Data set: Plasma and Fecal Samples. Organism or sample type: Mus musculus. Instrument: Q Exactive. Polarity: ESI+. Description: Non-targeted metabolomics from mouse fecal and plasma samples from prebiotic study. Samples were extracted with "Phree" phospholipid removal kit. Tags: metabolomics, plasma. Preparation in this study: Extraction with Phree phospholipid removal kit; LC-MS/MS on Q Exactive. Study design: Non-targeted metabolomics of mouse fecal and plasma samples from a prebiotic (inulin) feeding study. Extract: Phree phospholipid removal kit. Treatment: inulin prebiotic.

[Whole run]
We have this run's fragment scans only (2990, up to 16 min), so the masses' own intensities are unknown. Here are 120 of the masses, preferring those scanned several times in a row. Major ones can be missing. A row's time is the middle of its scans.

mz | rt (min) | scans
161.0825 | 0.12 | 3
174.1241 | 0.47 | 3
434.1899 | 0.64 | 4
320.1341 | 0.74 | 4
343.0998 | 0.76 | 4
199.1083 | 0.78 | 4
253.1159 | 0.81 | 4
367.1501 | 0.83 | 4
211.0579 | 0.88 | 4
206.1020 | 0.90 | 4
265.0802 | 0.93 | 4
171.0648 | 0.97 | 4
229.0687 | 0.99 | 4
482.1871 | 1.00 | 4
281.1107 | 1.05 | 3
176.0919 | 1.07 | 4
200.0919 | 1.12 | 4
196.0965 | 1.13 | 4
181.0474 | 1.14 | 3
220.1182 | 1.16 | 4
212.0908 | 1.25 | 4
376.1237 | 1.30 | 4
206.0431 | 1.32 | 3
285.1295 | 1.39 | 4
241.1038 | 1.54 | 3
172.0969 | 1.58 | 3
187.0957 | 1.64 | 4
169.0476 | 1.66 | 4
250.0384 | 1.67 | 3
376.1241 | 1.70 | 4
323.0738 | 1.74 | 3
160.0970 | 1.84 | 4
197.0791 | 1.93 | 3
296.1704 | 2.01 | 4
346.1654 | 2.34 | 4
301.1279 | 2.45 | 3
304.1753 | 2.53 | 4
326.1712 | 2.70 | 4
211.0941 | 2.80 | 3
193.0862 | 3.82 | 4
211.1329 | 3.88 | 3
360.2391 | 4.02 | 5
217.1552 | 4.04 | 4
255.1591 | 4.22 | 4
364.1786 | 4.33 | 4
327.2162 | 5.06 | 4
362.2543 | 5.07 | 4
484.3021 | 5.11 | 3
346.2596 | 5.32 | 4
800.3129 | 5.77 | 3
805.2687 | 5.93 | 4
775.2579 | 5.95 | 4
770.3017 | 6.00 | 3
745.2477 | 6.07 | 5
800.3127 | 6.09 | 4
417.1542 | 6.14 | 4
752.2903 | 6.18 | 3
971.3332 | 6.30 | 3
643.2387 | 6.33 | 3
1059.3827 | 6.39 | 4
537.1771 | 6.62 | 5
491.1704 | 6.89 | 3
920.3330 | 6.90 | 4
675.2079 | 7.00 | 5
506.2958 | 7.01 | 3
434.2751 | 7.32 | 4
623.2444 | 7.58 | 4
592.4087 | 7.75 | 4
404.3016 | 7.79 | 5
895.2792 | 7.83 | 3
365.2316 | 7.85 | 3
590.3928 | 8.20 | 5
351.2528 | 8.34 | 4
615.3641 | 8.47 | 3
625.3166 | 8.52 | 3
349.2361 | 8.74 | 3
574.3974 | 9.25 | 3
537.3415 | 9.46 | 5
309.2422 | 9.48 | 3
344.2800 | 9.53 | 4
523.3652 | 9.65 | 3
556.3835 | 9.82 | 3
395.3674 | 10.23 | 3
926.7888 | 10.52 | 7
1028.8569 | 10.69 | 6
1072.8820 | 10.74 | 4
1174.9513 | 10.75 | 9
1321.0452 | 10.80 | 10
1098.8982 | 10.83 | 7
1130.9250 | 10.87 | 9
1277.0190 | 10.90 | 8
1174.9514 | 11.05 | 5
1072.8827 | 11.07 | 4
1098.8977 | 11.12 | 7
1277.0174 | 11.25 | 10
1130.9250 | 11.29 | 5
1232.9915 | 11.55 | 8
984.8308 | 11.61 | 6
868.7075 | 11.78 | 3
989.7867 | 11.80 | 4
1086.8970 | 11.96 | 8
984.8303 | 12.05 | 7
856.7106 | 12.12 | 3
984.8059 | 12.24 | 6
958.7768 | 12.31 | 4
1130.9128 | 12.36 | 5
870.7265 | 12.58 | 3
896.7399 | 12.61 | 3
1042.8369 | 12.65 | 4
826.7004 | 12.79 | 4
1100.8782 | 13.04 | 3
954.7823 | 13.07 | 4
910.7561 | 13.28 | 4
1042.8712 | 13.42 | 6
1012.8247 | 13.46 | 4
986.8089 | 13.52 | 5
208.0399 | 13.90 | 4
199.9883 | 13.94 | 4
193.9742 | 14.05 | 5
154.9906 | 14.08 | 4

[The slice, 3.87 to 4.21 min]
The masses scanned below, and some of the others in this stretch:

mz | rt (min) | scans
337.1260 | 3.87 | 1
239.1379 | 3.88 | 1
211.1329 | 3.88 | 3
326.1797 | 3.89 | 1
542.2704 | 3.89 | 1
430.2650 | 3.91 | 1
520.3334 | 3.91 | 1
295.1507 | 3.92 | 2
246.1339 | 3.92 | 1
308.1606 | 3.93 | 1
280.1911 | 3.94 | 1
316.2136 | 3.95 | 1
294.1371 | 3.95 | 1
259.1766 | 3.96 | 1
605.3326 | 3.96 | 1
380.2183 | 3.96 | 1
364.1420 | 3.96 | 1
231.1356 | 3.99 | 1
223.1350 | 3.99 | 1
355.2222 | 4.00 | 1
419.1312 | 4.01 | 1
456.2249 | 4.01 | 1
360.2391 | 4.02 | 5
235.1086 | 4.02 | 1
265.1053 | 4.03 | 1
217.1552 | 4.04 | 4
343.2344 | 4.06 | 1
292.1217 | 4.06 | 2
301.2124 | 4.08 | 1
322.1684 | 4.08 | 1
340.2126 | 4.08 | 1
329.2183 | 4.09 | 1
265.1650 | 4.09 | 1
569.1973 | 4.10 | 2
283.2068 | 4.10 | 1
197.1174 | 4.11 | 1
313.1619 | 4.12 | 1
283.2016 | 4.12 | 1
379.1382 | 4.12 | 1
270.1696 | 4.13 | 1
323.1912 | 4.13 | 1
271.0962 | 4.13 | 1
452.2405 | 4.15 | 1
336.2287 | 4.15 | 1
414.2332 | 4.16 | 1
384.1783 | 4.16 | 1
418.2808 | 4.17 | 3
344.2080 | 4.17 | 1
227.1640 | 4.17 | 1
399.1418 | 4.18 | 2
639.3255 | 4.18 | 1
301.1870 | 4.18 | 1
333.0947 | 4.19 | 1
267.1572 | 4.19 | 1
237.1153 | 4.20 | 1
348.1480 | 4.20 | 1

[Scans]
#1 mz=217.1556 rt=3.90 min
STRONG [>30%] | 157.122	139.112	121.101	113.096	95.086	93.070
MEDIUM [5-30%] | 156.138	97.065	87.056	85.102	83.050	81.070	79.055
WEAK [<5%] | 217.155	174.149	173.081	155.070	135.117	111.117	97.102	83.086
Ion C10H21N2O3+, likely [M+H]+ of C10H20N2O3; structure open.
Fragment ions:
- 79.055 = C6H7+
- 81.070 = C6H9+
- 83.050 = C5H7O+
- 85.102 = C6H13+
- 87.056 = C3H7N2O+
- 93.070 = C7H9+
- 95.086 = C7H11+
- 97.065 = C6H9O+
- 113.096 = C7H13O+
- 121.101 = C9H13+
- 139.112 = C9H15O+
- 156.138 = C9H18NO+
- 157.122 = C9H17O2+
- 217.155 = C10H21N2O3+ precursor

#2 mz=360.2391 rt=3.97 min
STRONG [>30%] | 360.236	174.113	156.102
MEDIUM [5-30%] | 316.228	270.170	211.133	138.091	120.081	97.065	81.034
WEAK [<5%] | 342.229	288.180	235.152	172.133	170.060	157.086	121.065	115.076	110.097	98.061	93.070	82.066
Ion formula probably C18H34NO6+. This scan alone may not settle the call.
Fragment ions:
- 81.034 = C5H5O+
- 97.065 = C6H9O+
- 110.097 = C7H12N+
- 120.081 = C8H10N+
- 121.065 = C8H9O+
- 138.091 = C8H12NO+
- 156.102 = C8H14NO2+
- 157.086 = C8H13O3+
- 174.113 = C8H16NO3+
- 211.133 = C12H19O3+
- 270.170 = C14H24NO4+
- 360.236 = C18H34NO6+ precursor

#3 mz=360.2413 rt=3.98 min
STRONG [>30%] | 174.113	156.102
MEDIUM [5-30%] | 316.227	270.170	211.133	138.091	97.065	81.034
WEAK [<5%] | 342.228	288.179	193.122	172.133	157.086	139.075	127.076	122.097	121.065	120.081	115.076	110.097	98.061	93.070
Small ions: 156.102 C8H14NO2+, 138.091 C8H12NO+, 97.065 C6H9O+, 81.034 C5H5O+. No formula scored well. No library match.

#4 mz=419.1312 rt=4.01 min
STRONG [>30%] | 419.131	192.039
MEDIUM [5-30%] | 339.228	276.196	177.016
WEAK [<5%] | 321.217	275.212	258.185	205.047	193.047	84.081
Ion C19H24NaO9+, likely [M+Na]+ of C19H24O9; structure open.
Structure candidates for C19H24O9 [M+Na]+, most likely first:
- COc1cc(C(O)C(CO)Oc2c(OC)cc(O)cc2OC)cc(OC)c1O (in silico) 21%
- none of these 79%
Fragment ions:
- 177.016 = C7H6NaO4+
- 192.039 = C8H9NaO4+•
- 419.131 = C19H24NaO9+ precursor

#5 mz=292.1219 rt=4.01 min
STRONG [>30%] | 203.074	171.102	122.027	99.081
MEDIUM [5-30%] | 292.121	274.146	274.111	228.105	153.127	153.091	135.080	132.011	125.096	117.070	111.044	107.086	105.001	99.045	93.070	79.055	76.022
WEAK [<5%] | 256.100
Ion C12H22NO5S+, likely [M+H]+ of C12H21NO5S; structure open. Likely class: Carboxylic acids and derivatives.
Fragment ions:
- 76.022 = C2H6NS+
- 79.055 = C6H7+
- 93.070 = C7H9+
- 99.045 = C5H7O2+
- 99.081 = C6H11O+
- 105.001 = C3H5O2S+
- 107.086 = C8H11+
- 111.044 = C6H7O2+
- 117.070 = C9H9+
- 122.027 = C3H8NO2S+
- 125.096 = C8H13O+
- 132.011 = C4H6NO2S+
- 135.080 = C9H11O+
- 153.091 = C9H13O2+
- 153.127 = C10H17O+
- 171.102 = C9H15O3+
- 203.074 = C9H15O3S+
- 228.105 = C11H18NO2S+
- 256.100 = C12H18NO3S+
- 274.111 = C12H20NO4S+
- 292.121 = C12H22NO5S+ precursor

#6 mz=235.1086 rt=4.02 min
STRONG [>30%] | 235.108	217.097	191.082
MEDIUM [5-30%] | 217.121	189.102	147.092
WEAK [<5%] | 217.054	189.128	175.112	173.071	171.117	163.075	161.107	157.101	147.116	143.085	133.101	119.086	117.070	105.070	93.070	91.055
Ion C12H15N2O3+, likely [M+H]+ of C12H14N2O3; structure open.
Structure candidates for C12H14N2O3 [M+H]+, most likely first:
- 4-(2-hydroxyethyl)-6,7-dimethyl-1H-quinoxaline-2,3-dione, Cc1cc2[nH]c(=O)c(=O)n(CCO)c2cc1C 29%
- none of these 71%
Fragment ions:
- 147.092 = C9H11N2+
- 161.107 = C10H13N2+
- 173.071 = C10H9N2O+
- 189.102 = C11H13N2O+
- 191.082 = C10H11N2O2+
- 217.097 = C12H13N2O2+
- 235.108 = C12H15N2O3+ precursor

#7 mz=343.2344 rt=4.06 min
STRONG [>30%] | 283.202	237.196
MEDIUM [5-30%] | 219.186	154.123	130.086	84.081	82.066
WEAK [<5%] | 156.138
Ranked ion formulas (unconfirmed): C16H31N4O4+, score 0.73. If right, neutral C16H30N4O4, [M+H]+. Under C16H31N4O4+: assigned product ions: 283.202 C15H27N2O3+, 237.196 C14H25N2O+, 219.186 C14H23N2+, 154.123 C9H16NO+, 130.086 C6H12NO2+, 84.081 C5H10N+, 82.066 C5H8N+. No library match.

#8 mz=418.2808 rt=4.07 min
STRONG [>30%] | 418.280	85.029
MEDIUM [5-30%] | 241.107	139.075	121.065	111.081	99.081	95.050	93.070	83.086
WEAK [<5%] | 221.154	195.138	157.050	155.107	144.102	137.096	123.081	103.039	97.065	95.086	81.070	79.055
Ion formula C21H40NO7+; adduct and structure open.
Fragment ions:
- 79.055 = C6H7+
- 83.086 = C6H11+
- 85.029 = C4H5O2+
- 93.070 = C7H9+
- 95.050 = C6H7O+
- 97.065 = C6H9O+
- 99.081 = C6H11O+
- 103.039 = C4H7O3+
- 111.081 = C7H11O+
- 121.065 = C8H9O+
- 139.075 = C8H11O2+
- 144.102 = C7H14NO2+
- 155.107 = C9H15O2+
- 221.154 = C14H21O2+
- 418.280 = C21H40NO7+ precursor

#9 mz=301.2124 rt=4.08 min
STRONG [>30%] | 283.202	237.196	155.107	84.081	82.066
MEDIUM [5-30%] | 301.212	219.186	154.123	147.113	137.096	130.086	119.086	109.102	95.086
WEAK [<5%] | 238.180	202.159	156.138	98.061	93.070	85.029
Ion C15H29N2O4+, likely [M+H]+ of C15H28N2O4; structure open. Likely class: Carboxylic acids and derivatives.
Fragment ions:
- 82.066 = C5H8N+
- 84.081 = C5H10N+
- 93.070 = C7H9+
- 95.086 = C7H11+
- 109.102 = C8H13+
- 119.086 = C9H11+
- 130.086 = C6H12NO2+
- 137.096 = C9H13O+
- 147.113 = C6H15N2O2+
- 154.123 = C9H16NO+
- 155.107 = C9H15O2+
- 219.186 = C14H23N2+
- 237.196 = C14H25N2O+
- 283.202 = C15H27N2O3+
- 301.212 = C15H29N2O4+ precursor

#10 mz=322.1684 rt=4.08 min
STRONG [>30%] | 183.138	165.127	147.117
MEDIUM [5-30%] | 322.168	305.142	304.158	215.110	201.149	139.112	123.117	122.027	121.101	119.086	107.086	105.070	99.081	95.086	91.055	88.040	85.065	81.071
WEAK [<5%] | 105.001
Ion C14H28NO5S+, likely [M+H]+ of C14H27NO5S; structure open. Likely class: Carboxylic acids and derivatives.
Fragment ions:
- 81.071 = C6H9+
- 85.065 = C5H9O+
- 88.040 = C3H6NO2+
- 91.055 = C7H7+
- 95.086 = C7H11+
- 99.081 = C6H11O+
- 105.001 = C3H5O2S+
- 105.070 = C8H9+
- 107.086 = C8H11+
- 119.086 = C9H11+
- 121.101 = C9H13+
- 122.027 = C3H8NO2S+
- 123.117 = C9H15+
- 139.112 = C9H15O+
- 147.117 = C11H15+
- 165.127 = C11H17O+
- 183.138 = C11H19O2+
- 201.149 = C11H21O3+
- 215.110 = C11H19O2S+
- 304.158 = C14H26NO4S+
- 305.142 = C14H25O5S+
- 322.168 = C14H28NO5S+ precursor

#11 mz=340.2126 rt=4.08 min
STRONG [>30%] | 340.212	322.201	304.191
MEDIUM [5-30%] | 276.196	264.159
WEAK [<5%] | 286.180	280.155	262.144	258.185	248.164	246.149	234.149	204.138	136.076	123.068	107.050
Ion C18H30NO5+, likely [M+H]+ of C18H29NO5; structure open.
Fragment ions:
- 234.149 = C14H20NO2+
- 246.149 = C15H20NO2+
- 262.144 = C15H20NO3+
- 264.159 = C15H22NO3+
- 276.196 = C17H26NO2+
- 286.180 = C18H24NO2+
- 304.191 = C18H26NO3+
- 322.201 = C18H28NO4+
- 340.212 = C18H30NO5+ precursor

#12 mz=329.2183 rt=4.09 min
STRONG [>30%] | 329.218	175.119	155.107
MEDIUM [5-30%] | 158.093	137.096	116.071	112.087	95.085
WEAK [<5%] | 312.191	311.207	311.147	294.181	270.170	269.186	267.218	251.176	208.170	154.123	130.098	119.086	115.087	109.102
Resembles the [M+H]+ spectrum of a known compound (CCCC=CC(=O)NC(CCCNC(=N)N)C(=O)O, m/z 271.1765); the precursor differs by +C3H6O. So [M+H]+ of C15H28N4O4. The formula is firmer than the structure.
Fragment ions:
- 112.087 = C5H10N3+
- 115.087 = C5H11N2O+
- 116.071 = C5H10NO2+
- 130.098 = C5H12N3O+
- 137.096 = C9H13O+
- 155.107 = C9H15O2+
- 158.093 = C6H12N3O2+
- 175.119 = C6H15N4O2+
- 251.176 = C14H23N2O2+
- 269.186 = C14H25N2O3+
- 270.170 = C14H24NO4+
- 312.191 = C15H26N3O4+
- 329.218 = C15H29N4O4+ precursor

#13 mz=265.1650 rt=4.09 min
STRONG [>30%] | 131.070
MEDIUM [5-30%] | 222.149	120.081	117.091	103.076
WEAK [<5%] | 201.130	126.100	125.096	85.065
Small ions: 131.070 C6H11O3+, 120.081 C8H10N+, 117.091 C6H13O2+, 103.076 C5H11O2+. Possible markers: 120.081 (phenylalanine immonium). Ranked ion formulas (unconfirmed): C12H25O6+, score 0.49. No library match.

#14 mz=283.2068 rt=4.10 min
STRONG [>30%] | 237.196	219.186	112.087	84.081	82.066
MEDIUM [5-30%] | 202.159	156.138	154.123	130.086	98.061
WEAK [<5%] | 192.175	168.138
Small ions: 82.066 C5H8N+. No formula scored well. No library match.

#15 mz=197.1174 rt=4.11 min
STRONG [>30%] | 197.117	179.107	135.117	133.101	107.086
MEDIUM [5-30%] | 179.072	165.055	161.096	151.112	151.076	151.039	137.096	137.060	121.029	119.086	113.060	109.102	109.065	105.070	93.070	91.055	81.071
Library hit: Loliolide; C11H16O3; [M+H]+; CC1(C)CC(O)CC2(C)OC(=O)C=C12.
Fragment ions:
- 81.071 = C6H9+
- 91.055 = C7H7+
- 93.070 = C7H9+
- 105.070 = C8H9+
- 107.086 = C8H11+
- 109.065 = C7H9O+
- 109.102 = C8H13+
- 113.060 = C6H9O2+
- 119.086 = C9H11+
- 133.101 = C10H13+
- 135.117 = C10H15+
- 137.060 = C8H9O2+
- 137.096 = C9H13O+
- 151.076 = C9H11O2+
- 151.112 = C10H15O+
- 161.096 = C11H13O+
- 179.107 = C11H15O2+
- 197.117 = C11H17O3+ precursor

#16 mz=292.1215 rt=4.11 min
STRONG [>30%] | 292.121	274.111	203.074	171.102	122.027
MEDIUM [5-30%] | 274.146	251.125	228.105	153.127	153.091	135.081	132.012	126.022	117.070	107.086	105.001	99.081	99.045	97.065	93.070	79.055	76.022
Ion C12H22NO5S+, likely [M+H]+ of C12H21NO5S; structure open. Likely class: Carboxylic acids and derivatives.
Fragment ions:
- 76.022 = C2H6NS+
- 79.055 = C6H7+
- 93.070 = C7H9+
- 97.065 = C6H9O+
- 99.045 = C5H7O2+
- 99.081 = C6H11O+
- 105.001 = C3H5O2S+
- 107.086 = C8H11+
- 117.070 = C9H9+
- 122.027 = C3H8NO2S+
- 126.022 = C2H8NO3S+
- 132.012 = C4H6NO2S+
- 135.081 = C9H11O+
- 153.091 = C9H13O2+
- 153.127 = C10H17O+
- 171.102 = C9H15O3+
- 203.074 = C9H15O3S+
- 228.105 = C11H18NO2S+
- 274.111 = C12H20NO4S+
- 292.121 = C12H22NO5S+ precursor

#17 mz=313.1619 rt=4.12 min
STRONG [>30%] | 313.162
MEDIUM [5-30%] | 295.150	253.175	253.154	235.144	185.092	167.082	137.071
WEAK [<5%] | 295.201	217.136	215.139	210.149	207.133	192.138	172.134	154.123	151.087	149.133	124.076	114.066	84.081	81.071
Small ions: 172.134 C9H18NO2+, 167.082 C8H11N2O2+, 154.123 C9H16NO+, 151.087 C8H11N2O+, 149.133 C11H17+, 137.071 C7H9N2O+, 124.076 C7H10NO+, 114.066 C4H8N3O+, 84.081 C5H10N+, 81.071 C6H9+. Ranked ion formulas (unconfirmed): C12H21N6O4+, score 0.23. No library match.

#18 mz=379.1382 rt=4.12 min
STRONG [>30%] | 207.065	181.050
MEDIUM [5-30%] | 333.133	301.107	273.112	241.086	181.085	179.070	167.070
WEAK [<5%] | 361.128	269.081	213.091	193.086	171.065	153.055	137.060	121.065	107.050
Ion C19H23O8+, likely [M+H]+ of C19H22O8; structure open.
Structure candidates for C19H22O8 [M+H]+, most likely first:
- COc1cc(C(=O)C(CO)c2cc(OC)c(O)c(OC)c2)cc(OC)c1O 19%
- COc1cc(C(=O)C(CO)Oc2c(OC)cccc2OC)cc(OC)c1O 7%
- none of these 74%
Fragment ions:
- 167.070 = C9H11O3+
- 179.070 = C10H11O3+
- 181.050 = C9H9O4+
- 207.065 = C11H11O4+
- 241.086 = C15H13O3+
- 269.081 = C16H13O4+
- 273.112 = C16H17O4+
- 301.107 = C17H17O5+
- 333.133 = C18H21O6+

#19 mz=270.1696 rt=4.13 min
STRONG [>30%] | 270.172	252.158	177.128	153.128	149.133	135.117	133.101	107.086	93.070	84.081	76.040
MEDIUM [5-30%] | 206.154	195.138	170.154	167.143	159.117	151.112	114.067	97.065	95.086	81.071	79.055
Ion formula C14H24NO4+; adduct and structure open. Likely class: Carboxylic acids and derivatives.
Fragment ions:
- 76.040 = C2H6NO2+
- 79.055 = C6H7+
- 81.071 = C6H9+
- 84.081 = C5H10N+
- 93.070 = C7H9+
- 95.086 = C7H11+
- 97.065 = C6H9O+
- 107.086 = C8H11+
- 133.101 = C10H13+
- 135.117 = C10H15+
- 149.133 = C11H17+
- 151.112 = C10H15O+
- 153.128 = C10H17O+
- 159.117 = C12H15+
- 167.143 = C11H19O+
- 170.154 = C10H20NO+
- 177.128 = C12H17O+
- 195.138 = C12H19O2+
- 206.154 = C13H20NO+
- 270.172 = C14H24NO4+ precursor

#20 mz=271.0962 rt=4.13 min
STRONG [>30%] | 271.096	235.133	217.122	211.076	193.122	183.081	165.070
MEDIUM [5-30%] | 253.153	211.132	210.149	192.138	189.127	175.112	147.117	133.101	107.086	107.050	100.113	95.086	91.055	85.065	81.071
Ion formula probably C16H15O4+.
Fragment ions:
- 81.071 = C6H9+
- 85.065 = C5H9O+
- 91.055 = C7H7+
- 107.050 = C7H7O+
- 107.086 = C8H11+
- 165.070 = C13H9+
- 183.081 = C13H11O+
- 211.076 = C14H11O2+
- 271.096 = C16H15O4+ precursor

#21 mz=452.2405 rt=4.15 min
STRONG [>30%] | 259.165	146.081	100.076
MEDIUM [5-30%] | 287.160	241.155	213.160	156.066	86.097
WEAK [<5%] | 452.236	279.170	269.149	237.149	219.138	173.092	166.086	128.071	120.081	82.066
Ion C22H34N3O7+, likely [M+H]+ of C22H33N3O7; structure open. Likely class: Carboxylic acids and derivatives.
Fragment ions:
- 86.097 = C5H12N+
- 100.076 = C5H10NO+
- 146.081 = C6H12NO3+
- 156.066 = C7H10NO3+
- 213.160 = C11H21N2O2+
- 241.155 = C12H21N2O3+
- 259.165 = C12H23N2O4+
- 287.160 = C13H23N2O5+
- 452.236 = C22H34N3O7+ precursor

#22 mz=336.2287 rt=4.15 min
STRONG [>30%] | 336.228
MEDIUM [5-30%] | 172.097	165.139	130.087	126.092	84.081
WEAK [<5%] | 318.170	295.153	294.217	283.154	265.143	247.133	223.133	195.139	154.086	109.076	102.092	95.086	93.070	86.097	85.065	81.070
Ranked ion formulas (unconfirmed): C18H30N3O3+, score 0.53. If right, neutral C18H29N3O3, [M+H]+. Under C18H30N3O3+: assigned ions: 247.133 C15H19O3+, 223.133 C13H19O3+, 195.139 C12H19O2+, 172.097 C8H14NO3+, 165.139 C10H17N2+, 154.086 C8H12NO2+, 130.087 C6H12NO2+, 126.092 C7H12NO+, 109.076 C6H9N2+, 102.092 C5H12NO+, 95.086 C7H11+, 93.070 C7H9+, 86.097 C5H12N+, 85.065 C5H9O+, 84.081 C5H10N+, 81.070 C6H9+. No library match.

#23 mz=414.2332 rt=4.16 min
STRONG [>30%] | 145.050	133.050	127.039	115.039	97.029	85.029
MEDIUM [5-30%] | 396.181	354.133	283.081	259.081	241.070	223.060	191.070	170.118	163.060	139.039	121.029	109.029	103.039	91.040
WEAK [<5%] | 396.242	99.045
[M+NH4]+ of C17H32O10; a weak lead is hexyl 6-O-pentopyranosylhexopyranoside, CCCCCCOC1OC(COC2OCC(O)C(O)C2O)C(O)C(O)C1O or something close to it. Likely class: Fatty Acyls.
Structure candidates for C17H32O10 [M+NH4]+, most likely first:
- hexyl 6-O-pentopyranosylhexopyranoside, CCCCCCOC1OC(COC2OCC(O)C(O)C2O)C(O)C(O)C1O 42%
- 1-Hexanol arabinosylglucoside, CCCCCCOC1OC(COC2OC(CO)C(O)C2O)C(O)C(O)C1O 9%
- none of these 49%
Fragment ions:
- 85.029 = C4H5O2+
- 91.040 = C3H7O3+
- 97.029 = C5H5O2+
- 99.045 = C5H7O2+
- 103.039 = C4H7O3+
- 109.029 = C6H5O2+
- 115.039 = C5H7O3+
- 121.029 = C7H5O2+
- 127.039 = C6H7O3+
- 133.050 = C5H9O4+
- 139.039 = C7H7O3+
- 145.050 = C6H9O4+
- 163.060 = C6H11O5+
- 170.118 = C9H16NO2+
- 191.070 = C11H11O3+
- 223.060 = C11H11O5+

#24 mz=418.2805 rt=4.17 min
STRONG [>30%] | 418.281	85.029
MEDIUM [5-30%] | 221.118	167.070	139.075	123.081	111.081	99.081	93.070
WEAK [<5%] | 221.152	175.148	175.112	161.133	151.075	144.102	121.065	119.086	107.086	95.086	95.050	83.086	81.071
A weak lead: CAR 14:1;O3, C21H39NO7, [M+H]+.
Fragment ions:
- 81.071 = C6H9+
- 83.086 = C6H11+
- 85.029 = C4H5O2+
- 93.070 = C7H9+
- 95.050 = C6H7O+
- 95.086 = C7H11+
- 99.081 = C6H11O+
- 107.086 = C8H11+
- 111.081 = C7H11O+
- 119.086 = C9H11+
- 121.065 = C8H9O+
- 123.081 = C8H11O+
- 139.075 = C8H11O2+
- 144.102 = C7H14NO2+
- 151.075 = C9H11O2+
- 161.133 = C12H17+
- 167.070 = C9H11O3+
- 175.112 = C12H15O+
- 175.148 = C13H19+
- 221.118 = C13H17O3+
- 418.281 = C21H40NO7+ precursor

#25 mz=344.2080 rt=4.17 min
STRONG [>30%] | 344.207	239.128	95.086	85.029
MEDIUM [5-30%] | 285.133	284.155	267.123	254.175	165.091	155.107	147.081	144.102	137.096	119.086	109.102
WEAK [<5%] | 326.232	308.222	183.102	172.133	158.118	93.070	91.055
CAR 10:2;O2, C17H29NO6, [M+H]+; acylcarnitine by its class-specific fragments.
Fragment ions:
- 85.029 = C4H5O2+
- 91.055 = C7H7+
- 93.070 = C7H9+
- 95.086 = C7H11+
- 109.102 = C8H13+
- 119.086 = C9H11+
- 137.096 = C9H13O+
- 144.102 = C7H14NO2+
- 147.081 = C10H11O+
- 155.107 = C9H15O2+
- 158.118 = C8H16NO2+
- 165.091 = C10H13O2+
- 172.133 = C9H18NO2+
- 183.102 = C10H15O3+
- 239.128 = C13H19O4+
- 254.175 = C14H24NO3+
- 267.123 = C14H19O5+
- 285.133 = C14H21O6+
- 344.207 = C17H30NO6+ precursor

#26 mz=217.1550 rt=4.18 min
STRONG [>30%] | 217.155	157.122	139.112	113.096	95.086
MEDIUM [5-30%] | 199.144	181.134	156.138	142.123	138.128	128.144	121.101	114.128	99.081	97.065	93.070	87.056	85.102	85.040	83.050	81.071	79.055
Ion formula probably C10H21N2O3+.
Fragment ions:
- 79.055 = C6H7+
- 81.071 = C6H9+
- 83.050 = C5H7O+
- 85.040 = C3H5N2O+
- 85.102 = C6H13+
- 87.056 = C3H7N2O+
- 93.070 = C7H9+
- 95.086 = C7H11+
- 97.065 = C6H9O+
- 99.081 = C6H11O+
- 113.096 = C7H13O+
- 114.128 = C7H16N+
- 121.101 = C9H13+
- 128.144 = C8H18N+
- 138.128 = C9H16N+
- 139.112 = C9H15O+
- 142.123 = C8H16NO+
- 156.138 = C9H18NO+
- 157.122 = C9H17O2+
- 181.134 = C10H17N2O+
- 199.144 = C10H19N2O2+
- 217.155 = C10H21N2O3+ precursor

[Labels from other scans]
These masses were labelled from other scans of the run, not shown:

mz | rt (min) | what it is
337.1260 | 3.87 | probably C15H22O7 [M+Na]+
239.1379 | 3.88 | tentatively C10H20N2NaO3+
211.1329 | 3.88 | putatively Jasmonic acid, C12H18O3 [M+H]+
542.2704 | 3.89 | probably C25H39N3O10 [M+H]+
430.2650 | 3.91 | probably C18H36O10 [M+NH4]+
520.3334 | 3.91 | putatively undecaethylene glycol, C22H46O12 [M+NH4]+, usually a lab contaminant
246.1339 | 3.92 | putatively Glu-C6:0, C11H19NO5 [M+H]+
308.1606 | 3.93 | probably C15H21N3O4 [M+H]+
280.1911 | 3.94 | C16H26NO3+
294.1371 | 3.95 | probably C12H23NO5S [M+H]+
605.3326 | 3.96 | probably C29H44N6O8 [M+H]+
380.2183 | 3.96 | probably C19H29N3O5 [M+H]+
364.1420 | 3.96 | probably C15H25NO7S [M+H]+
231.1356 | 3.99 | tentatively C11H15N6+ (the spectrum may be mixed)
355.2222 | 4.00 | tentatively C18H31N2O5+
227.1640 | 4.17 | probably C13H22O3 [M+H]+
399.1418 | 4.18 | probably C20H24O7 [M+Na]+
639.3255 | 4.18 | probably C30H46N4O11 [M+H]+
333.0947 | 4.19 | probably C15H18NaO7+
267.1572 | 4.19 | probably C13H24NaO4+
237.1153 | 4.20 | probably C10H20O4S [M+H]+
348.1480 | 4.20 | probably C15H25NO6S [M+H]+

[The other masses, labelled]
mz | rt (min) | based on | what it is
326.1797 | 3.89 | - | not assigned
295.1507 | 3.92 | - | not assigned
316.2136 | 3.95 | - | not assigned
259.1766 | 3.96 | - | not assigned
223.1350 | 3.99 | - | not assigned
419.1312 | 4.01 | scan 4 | probably C19H24O9 [M+Na]+
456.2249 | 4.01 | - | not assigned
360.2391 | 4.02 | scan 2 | tentatively C18H34NO6+
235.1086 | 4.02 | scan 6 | probably C12H14N2O3 [M+H]+
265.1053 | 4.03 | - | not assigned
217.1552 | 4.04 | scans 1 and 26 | probably C10H20N2O3 [M+H]+
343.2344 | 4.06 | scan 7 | not assigned
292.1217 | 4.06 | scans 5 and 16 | probably C12H21NO5S [M+H]+
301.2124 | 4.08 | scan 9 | probably C15H28N2O4 [M+H]+
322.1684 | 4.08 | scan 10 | probably C14H27NO5S [M+H]+
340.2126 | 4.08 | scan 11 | probably C18H29NO5 [M+H]+
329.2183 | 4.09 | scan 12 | probably C15H28N4O4 [M+H]+
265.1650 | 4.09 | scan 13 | not assigned
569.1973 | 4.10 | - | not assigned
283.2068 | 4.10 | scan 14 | not assigned
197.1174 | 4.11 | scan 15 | putatively Loliolide, C11H16O3 [M+H]+
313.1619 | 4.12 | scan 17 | not assigned
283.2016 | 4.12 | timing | probably [M+H-H2O]+ of the molecule that gives 301.2124 (C15H28N2O4)
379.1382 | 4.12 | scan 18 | probably C19H22O8 [M+H]+
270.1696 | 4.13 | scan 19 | C14H24NO4+
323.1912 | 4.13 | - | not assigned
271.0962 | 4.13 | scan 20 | tentatively C16H15O4+
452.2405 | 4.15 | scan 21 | probably C22H33N3O7 [M+H]+
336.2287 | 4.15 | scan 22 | not assigned
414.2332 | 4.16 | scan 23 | tentatively hexyl 6-O-pentopyranosylhexopyranoside or an isomer, C17H32O10 [M+NH4]+
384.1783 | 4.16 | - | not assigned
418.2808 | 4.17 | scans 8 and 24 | tentatively CAR 14:1;O3, C21H39NO7 [M+H]+
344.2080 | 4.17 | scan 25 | CAR 10:2;O2, C17H29NO6 [M+H]+
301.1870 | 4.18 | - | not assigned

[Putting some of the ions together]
- At 4.08 min, 2 masses probably come from one molecule, C15H28N2O4: 301.2124 [M+H]+ and 283.2016 [M+H-H2O]+.